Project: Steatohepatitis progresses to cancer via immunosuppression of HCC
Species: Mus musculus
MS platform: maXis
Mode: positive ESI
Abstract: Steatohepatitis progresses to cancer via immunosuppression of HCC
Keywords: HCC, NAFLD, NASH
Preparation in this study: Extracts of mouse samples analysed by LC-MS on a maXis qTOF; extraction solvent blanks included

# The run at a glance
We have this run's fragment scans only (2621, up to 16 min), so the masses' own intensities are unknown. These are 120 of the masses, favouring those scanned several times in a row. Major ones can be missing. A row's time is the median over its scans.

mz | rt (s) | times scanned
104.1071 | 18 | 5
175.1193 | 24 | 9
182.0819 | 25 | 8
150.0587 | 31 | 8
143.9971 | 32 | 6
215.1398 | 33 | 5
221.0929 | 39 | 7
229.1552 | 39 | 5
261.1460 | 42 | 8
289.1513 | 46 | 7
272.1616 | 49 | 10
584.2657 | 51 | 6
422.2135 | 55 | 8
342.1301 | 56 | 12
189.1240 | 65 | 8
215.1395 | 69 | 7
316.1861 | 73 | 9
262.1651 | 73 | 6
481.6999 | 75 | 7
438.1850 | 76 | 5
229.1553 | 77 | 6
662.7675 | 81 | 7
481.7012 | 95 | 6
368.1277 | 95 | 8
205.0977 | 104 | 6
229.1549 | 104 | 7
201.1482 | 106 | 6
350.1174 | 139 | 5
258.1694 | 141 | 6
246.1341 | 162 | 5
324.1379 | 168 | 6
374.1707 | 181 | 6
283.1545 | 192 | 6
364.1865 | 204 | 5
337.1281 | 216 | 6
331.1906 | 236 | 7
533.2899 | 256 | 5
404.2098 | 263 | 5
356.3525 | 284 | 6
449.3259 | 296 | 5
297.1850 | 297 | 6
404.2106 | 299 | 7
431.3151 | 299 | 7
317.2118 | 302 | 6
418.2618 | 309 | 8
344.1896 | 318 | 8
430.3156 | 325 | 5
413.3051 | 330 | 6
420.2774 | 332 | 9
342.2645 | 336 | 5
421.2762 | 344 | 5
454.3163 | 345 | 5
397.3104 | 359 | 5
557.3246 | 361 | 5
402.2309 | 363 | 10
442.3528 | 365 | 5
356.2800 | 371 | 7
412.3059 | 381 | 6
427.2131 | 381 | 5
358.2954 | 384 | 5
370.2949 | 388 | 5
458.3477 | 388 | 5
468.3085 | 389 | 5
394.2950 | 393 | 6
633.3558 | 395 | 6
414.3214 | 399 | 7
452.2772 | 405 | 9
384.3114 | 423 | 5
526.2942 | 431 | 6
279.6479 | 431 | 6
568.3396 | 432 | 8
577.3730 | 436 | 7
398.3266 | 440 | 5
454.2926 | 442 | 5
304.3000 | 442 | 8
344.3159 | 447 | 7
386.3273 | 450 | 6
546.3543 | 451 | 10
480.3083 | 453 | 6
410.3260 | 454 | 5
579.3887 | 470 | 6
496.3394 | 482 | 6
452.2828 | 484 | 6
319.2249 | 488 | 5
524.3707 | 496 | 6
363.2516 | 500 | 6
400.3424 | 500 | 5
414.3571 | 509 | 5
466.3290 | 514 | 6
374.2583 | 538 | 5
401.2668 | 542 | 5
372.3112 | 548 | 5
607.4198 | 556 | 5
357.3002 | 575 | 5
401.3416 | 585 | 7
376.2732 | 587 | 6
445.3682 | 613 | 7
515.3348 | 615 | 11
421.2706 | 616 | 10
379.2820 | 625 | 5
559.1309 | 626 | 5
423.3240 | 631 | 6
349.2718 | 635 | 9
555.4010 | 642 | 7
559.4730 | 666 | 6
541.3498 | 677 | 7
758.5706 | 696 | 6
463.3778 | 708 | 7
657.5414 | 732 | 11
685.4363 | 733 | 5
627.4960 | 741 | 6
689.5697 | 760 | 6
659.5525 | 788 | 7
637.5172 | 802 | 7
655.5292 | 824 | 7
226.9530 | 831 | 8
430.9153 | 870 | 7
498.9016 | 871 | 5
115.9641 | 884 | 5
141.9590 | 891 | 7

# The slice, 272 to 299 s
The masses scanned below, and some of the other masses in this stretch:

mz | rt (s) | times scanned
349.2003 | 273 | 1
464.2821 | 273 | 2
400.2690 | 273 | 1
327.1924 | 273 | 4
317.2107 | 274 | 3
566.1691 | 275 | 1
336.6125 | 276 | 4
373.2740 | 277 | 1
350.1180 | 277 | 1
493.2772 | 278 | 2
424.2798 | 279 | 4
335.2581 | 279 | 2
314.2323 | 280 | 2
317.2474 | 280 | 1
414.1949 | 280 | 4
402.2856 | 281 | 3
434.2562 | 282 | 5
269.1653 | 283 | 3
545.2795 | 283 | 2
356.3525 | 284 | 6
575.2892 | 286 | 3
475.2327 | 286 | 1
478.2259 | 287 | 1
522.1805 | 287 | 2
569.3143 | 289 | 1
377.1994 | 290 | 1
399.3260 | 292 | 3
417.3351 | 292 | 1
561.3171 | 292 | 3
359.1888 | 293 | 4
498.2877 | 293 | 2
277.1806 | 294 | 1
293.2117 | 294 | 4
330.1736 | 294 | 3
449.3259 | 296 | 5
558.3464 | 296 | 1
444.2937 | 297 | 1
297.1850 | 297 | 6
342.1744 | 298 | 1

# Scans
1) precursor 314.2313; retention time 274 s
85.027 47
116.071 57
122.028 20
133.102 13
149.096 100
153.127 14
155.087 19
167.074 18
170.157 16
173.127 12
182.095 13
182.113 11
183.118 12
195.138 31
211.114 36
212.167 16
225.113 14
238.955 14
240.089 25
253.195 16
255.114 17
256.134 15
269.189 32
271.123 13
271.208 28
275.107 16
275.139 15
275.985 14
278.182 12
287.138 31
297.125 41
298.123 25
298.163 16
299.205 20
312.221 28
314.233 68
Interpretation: Ion formula probably C17H32NO4+. A better scan would help confirm this. Much of the strong signal is not assigned to this ion.

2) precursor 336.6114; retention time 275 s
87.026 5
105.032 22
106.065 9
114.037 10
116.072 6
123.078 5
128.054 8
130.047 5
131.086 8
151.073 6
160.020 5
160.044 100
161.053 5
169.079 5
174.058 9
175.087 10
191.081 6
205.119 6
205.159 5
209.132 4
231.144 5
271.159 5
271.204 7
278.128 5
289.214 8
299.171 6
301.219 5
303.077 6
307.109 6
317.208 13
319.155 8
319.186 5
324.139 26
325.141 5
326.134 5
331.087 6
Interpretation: Low-mass fragments fit 131.086 C10H11+, 116.072 C5H10NO2+.

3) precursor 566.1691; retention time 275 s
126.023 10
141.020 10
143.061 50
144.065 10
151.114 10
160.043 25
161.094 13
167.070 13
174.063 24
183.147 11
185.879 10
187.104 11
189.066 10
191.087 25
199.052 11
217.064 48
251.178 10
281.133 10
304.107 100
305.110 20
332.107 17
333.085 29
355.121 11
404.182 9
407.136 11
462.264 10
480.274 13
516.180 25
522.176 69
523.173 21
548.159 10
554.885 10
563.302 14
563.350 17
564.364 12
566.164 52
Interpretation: Ion C27H28N5O7S+, likely [M+H]+ of C27H27N5O7S; structure open. A better scan would help confirm this.
Fragment ions:
m/z 126.023 C2H8NO3S+
m/z 143.061 C9H7N2+
m/z 160.043 C6H10NO2S+
m/z 167.070 C9H11O3+
m/z 189.066 C10H9N2O2+
m/z 522.176 C26H28N5O5S+ (CO2 lost)
m/z 548.159 C27H26N5O6S+ (H2O lost)
m/z 566.164 C27H28N5O7S+ precursor

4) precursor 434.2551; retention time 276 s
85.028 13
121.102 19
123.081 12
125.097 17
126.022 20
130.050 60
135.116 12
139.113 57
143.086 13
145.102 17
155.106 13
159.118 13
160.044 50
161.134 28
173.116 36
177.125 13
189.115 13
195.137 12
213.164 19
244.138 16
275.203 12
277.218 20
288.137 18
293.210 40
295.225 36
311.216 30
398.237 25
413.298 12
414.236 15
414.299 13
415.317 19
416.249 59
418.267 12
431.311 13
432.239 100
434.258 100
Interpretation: Formula candidates: C21H40NO6S+, score 0.34. Low-mass fragments fit 139.113 C9H15O+, 125.097 C8H13O+, 121.102 C9H13+.

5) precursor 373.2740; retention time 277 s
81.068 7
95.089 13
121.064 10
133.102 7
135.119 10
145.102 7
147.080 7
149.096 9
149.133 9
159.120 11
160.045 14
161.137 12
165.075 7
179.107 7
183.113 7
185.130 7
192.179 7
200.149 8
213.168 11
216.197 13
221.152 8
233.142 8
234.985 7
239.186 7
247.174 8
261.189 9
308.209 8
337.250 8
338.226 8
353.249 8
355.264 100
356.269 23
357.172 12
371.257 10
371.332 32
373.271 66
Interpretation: Ion formula C24H37O3+; adduct and structure open.

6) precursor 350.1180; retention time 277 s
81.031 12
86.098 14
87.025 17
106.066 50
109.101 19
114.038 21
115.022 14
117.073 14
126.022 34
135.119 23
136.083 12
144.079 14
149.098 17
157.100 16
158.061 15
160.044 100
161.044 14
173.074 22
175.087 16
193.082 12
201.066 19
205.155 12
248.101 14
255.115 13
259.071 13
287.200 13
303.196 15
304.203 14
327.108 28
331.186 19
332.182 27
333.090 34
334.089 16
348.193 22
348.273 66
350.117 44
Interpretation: [M+H]+ of C16H19N3O4S; a weak lead is Ampicillin, CC1(C)SC2C(NC(=O)C(N)c3ccccc3)C(=O)N2C1C(=O)O or something close to it. A better scan would help confirm this.
Possible structures for C16H19N3O4S [M+H]+ (probability):
Ampicillin, CC1(C)SC2C(NC(=O)C(N)c3ccccc3)C(=O)N2C1C(=O)O 0.41
CC1(C)SC(=O)C(NC(=O)C(N)c2ccccc2)=CNC1C(=O)O 0.05
CC1(C)SC2C(C(=O)O)N=C(C(N)c3ccccc3)N2C1C(=O)O 0.04
CC1(C)SC2(N)C(C(=O)C(N)c3ccccc3)C(=O)N2C1C(=O)O 0.03
other 0.47
Fragment ions:
m/z 86.098 C5H12N+
m/z 87.025 C4H7S+
m/z 106.066 C7H8N+
m/z 109.101 C8H13+
m/z 114.038 C5H8NS+
m/z 115.022 C5H7OS+
m/z 117.073 C6H13S+
m/z 126.022 C2H8NO3S+
m/z 157.100 C12H13+
m/z 158.061 C10H8NO+
m/z 160.044 C6H10NO2S+
m/z 173.074 C7H13N2OS+
m/z 175.087 C10H11N2O+
m/z 201.066 C11H9N2O2+
m/z 248.101 C12H14N3O3+
m/z 259.071 C13H11N2O4+ (C3H9NS lost)
m/z 333.090 C16H17N2O4S+ (NH3 lost)
m/z 350.117 C16H20N3O4S+ precursor

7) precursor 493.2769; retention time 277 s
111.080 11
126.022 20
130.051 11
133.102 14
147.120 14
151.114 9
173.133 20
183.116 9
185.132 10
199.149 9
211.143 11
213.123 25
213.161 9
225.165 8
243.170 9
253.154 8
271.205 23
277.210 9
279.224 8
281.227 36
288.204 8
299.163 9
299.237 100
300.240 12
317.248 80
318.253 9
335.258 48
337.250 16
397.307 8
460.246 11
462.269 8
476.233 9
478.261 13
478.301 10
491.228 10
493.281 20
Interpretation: Ion formula probably C27H41O8+.
Fragment ions:
m/z 111.080 C7H11O+
m/z 133.102 C10H13+
m/z 173.133 C13H17+
m/z 183.116 C14H15+
m/z 185.132 C14H17+
m/z 199.149 C15H19+
m/z 225.165 C17H21+
m/z 271.205 C19H27O+
m/z 281.227 C21H29+
m/z 299.163 C19H23O3+
m/z 299.237 C21H31O+
m/z 317.248 C21H33O2+
m/z 335.258 C21H35O3+
m/z 337.250 C24H33O+
m/z 493.281 C27H41O8+ precursor

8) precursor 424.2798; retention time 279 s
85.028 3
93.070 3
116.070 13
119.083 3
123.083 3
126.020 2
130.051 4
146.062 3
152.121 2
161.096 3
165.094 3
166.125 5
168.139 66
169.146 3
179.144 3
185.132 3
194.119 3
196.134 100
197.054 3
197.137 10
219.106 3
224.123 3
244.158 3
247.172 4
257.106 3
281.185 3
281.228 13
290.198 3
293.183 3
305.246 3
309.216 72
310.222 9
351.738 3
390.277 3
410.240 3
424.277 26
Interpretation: Ion C22H38N3O5+, likely [M+H]+ of C22H37N3O5; structure open.
Fragment ions:
m/z 116.070 C5H10NO2+
m/z 130.051 C5H8NO3+
m/z 168.139 C10H18NO+
m/z 196.134 C11H18NO2+
m/z 281.228 C21H29+
m/z 309.216 C17H29N2O3+
m/z 424.277 C22H38N3O5+ precursor

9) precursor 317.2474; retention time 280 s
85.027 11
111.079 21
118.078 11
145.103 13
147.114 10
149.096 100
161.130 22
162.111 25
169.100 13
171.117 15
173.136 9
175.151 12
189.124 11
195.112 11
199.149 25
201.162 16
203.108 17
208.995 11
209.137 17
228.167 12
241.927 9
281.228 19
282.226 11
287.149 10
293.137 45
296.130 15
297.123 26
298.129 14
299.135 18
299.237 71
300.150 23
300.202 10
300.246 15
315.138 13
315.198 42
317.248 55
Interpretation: Ion formula C21H33O2+; adduct and structure open.

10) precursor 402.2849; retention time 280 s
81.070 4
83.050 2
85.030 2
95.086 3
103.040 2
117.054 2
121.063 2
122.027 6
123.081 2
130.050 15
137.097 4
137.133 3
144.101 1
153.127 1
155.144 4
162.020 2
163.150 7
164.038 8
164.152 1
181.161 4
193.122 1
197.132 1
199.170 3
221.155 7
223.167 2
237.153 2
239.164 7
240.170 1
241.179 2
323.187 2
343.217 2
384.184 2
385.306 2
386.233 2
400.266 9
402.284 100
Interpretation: Ion C21H40NO6+, likely [M+H]+ of C21H39NO6; structure open.
Fragment ions:
m/z 81.070 C6H9+
m/z 83.050 C5H7O+
m/z 95.086 C7H11+
m/z 103.040 C4H7O3+
m/z 117.054 C5H9O3+
m/z 121.063 C8H9O+
m/z 123.081 C8H11O+
m/z 130.050 C5H8NO3+
m/z 137.097 C9H13O+
m/z 137.133 C10H17+
m/z 144.101 C7H14NO2+
m/z 153.127 C10H17O+
m/z 155.144 C10H19O+
m/z 193.122 C12H17O2+
m/z 197.132 C15H17+
m/z 199.170 C12H23O2+
m/z 221.155 C14H21O2+
m/z 223.167 C14H23O2+
m/z 239.164 C14H23O3+
m/z 241.179 C14H25O3+
m/z 402.284 C21H40NO6+ precursor

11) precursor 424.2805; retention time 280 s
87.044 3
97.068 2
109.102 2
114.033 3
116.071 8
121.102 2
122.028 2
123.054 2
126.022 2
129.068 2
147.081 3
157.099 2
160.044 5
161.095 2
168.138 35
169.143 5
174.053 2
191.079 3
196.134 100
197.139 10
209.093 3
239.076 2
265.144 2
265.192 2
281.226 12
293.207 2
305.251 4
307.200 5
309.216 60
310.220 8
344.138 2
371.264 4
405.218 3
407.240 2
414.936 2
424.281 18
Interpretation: Ion C22H38N3O5+, likely [M+H]+ of C22H37N3O5; structure open.
Fragment ions:
m/z 116.071 C5H10NO2+
m/z 168.138 C10H18NO+
m/z 196.134 C11H18NO2+
m/z 281.226 C21H29+
m/z 307.200 C17H27N2O3+
m/z 309.216 C17H29N2O3+
m/z 424.281 C22H38N3O5+ precursor

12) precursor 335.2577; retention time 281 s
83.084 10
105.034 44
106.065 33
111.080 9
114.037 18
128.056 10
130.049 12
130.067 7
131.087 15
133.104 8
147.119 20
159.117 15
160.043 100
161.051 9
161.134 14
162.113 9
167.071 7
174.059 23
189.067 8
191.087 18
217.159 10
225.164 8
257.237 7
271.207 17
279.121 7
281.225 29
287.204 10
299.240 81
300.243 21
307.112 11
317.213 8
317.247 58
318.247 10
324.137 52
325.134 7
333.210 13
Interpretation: Ion C21H35O3+, likely [M+H]+ of C21H34O3; structure open. Much of the strong signal is not assigned to this ion.

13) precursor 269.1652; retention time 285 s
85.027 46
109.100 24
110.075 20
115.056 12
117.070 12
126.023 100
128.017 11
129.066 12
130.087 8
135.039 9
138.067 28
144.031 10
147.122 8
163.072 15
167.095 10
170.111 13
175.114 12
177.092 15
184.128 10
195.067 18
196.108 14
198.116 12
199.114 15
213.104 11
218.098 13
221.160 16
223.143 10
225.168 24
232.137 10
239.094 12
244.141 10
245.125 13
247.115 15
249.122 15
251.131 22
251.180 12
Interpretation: Mass differences fit CH4S to 221.160, C4H8 to 213.104. Low-mass fragments fit 117.070 C9H9+.

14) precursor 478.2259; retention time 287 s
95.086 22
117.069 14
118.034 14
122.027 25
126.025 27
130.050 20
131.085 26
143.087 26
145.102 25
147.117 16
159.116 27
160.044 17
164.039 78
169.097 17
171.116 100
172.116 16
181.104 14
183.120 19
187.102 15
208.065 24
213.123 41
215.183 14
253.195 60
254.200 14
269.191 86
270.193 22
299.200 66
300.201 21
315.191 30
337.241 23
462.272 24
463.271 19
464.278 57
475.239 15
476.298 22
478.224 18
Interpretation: Low-mass fragments fit 95.086 C7H11+.

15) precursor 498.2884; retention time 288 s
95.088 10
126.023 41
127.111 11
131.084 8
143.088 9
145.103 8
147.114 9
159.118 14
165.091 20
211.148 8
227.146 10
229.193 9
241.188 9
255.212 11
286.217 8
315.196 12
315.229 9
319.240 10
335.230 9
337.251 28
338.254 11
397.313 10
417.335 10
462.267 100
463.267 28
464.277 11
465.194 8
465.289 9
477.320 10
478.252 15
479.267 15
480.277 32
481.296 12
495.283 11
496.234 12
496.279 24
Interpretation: Ion formula C26H44NO6S+; adduct and structure open.
Fragment ions:
m/z 126.023 C2H8NO3S+
m/z 127.111 C8H15O+
m/z 131.084 C10H11+
m/z 143.088 C8H15S+
m/z 145.103 C8H17S+
m/z 159.118 C12H15+
m/z 165.091 C10H13O2+
m/z 211.148 C16H19+
m/z 227.146 C13H23OS+
m/z 229.193 C17H25+
m/z 315.229 C21H31O2+
m/z 319.240 C24H31+
m/z 337.251 C24H33O+
m/z 462.267 C26H40NO4S+ (2 H2O lost)
m/z 480.277 C26H42NO5S+ (H2O lost)

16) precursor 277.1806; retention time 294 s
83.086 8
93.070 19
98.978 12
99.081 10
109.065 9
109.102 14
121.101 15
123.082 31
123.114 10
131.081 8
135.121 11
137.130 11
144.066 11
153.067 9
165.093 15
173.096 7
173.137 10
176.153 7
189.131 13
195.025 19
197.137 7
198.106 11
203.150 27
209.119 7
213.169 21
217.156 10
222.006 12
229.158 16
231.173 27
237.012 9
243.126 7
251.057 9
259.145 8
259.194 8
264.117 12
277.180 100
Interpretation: Ion formula probably C17H25O3+.

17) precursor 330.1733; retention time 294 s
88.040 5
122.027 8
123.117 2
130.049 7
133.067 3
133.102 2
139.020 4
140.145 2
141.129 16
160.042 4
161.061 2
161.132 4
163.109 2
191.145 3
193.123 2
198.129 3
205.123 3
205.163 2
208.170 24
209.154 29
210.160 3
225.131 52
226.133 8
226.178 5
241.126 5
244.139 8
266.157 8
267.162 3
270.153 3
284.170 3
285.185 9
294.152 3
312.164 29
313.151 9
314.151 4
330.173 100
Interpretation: Ion C16H28NO4S+, likely [M+H]+ of C16H27NO4S; structure open.
Fragment ions:
m/z 88.040 C3H6NO2+
m/z 122.027 C3H8NO2S+
m/z 123.117 C9H15+
m/z 130.049 C5H8NO3+
m/z 133.067 C6H13OS+
m/z 133.102 C10H13+
m/z 139.020 C7H7OS+
m/z 140.145 C9H18N+
m/z 160.042 C6H10NO2S+
m/z 161.132 C12H17+
m/z 191.145 C10H23OS+
m/z 193.123 C12H17O2+
m/z 198.129 C14H16N+
m/z 205.123 C13H17O2+
m/z 205.163 C11H25OS+
m/z 208.170 C13H22NO+
m/z 209.154 C13H21O2+
m/z 225.131 C13H21OS+
m/z 226.178 C13H24NO2+
m/z 241.126 C13H21O2S+ (C3H7NO2 lost)
m/z 266.157 C15H24NOS+ (CH2O2 + H2O lost)
m/z 270.153 C14H24NO2S+ (C2H4O2 lost)
m/z 284.170 C15H26NO2S+ (CH2O2 lost)
m/z 294.152 C16H24NO2S+ (2 H2O lost)
m/z 312.164 C16H26NO3S+ (H2O lost)
m/z 330.173 C16H28NO4S+ precursor

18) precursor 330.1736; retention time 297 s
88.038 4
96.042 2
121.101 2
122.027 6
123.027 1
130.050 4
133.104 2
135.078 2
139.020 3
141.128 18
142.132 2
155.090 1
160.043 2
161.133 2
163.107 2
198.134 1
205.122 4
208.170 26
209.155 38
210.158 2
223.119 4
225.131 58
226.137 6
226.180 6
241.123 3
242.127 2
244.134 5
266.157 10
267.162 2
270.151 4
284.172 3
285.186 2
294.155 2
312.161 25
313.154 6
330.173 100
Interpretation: Ion C16H28NO4S+, likely [M+H]+ of C16H27NO4S; structure open.
Fragment ions:
m/z 88.038 C3H6NO2+
m/z 122.027 C3H8NO2S+
m/z 130.050 C5H8NO3+
m/z 139.020 C7H7OS+
m/z 141.128 C9H17O+
m/z 205.122 C13H17O2+
m/z 208.170 C13H22NO+
m/z 209.155 C13H21O2+
m/z 225.131 C13H21OS+
m/z 226.180 C13H24NO2+
m/z 241.123 C13H21O2S+ (C3H7NO2 lost)
m/z 266.157 C15H24NOS+ (CH2O2 + H2O lost)
m/z 270.151 C14H24NO2S+ (C2H4O2 lost)
m/z 312.161 C16H26NO3S+ (H2O lost)
m/z 330.173 C16H28NO4S+ precursor

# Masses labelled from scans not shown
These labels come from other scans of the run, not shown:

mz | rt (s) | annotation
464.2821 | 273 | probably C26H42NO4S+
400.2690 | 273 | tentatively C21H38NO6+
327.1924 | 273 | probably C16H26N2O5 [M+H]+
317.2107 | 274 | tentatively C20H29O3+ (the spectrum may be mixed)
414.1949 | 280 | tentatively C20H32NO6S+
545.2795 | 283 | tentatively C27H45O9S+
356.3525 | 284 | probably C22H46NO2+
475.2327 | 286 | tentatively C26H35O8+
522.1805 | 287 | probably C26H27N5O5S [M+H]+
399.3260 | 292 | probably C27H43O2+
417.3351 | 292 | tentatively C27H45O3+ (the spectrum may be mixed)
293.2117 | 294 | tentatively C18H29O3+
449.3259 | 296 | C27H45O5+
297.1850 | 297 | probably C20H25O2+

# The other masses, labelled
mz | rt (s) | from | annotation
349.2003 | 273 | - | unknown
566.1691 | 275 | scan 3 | probably C27H27N5O7S [M+H]+
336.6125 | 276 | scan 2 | unknown
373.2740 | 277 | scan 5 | probably C24H37O3+
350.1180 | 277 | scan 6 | tentatively Ampicillin or an isomer, C16H19N3O4S [M+H]+
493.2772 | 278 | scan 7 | tentatively C27H41O8+
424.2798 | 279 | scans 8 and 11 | probably C22H37N3O5 [M+H]+
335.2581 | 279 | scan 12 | probably C21H34O3 [M+H]+ (the spectrum may be mixed)
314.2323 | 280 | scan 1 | tentatively C17H32NO4+ (the spectrum may be mixed)
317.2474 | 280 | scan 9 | probably C21H33O2+
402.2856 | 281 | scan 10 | probably C21H39NO6 [M+H]+
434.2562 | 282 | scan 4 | unknown
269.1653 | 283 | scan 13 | unknown
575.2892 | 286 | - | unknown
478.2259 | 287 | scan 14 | unknown
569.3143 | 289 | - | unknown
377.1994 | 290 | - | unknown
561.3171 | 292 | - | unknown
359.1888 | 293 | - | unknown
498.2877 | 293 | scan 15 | C26H44NO6S+
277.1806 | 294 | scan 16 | tentatively C17H25O3+
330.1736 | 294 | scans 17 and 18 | probably C16H27NO4S [M+H]+
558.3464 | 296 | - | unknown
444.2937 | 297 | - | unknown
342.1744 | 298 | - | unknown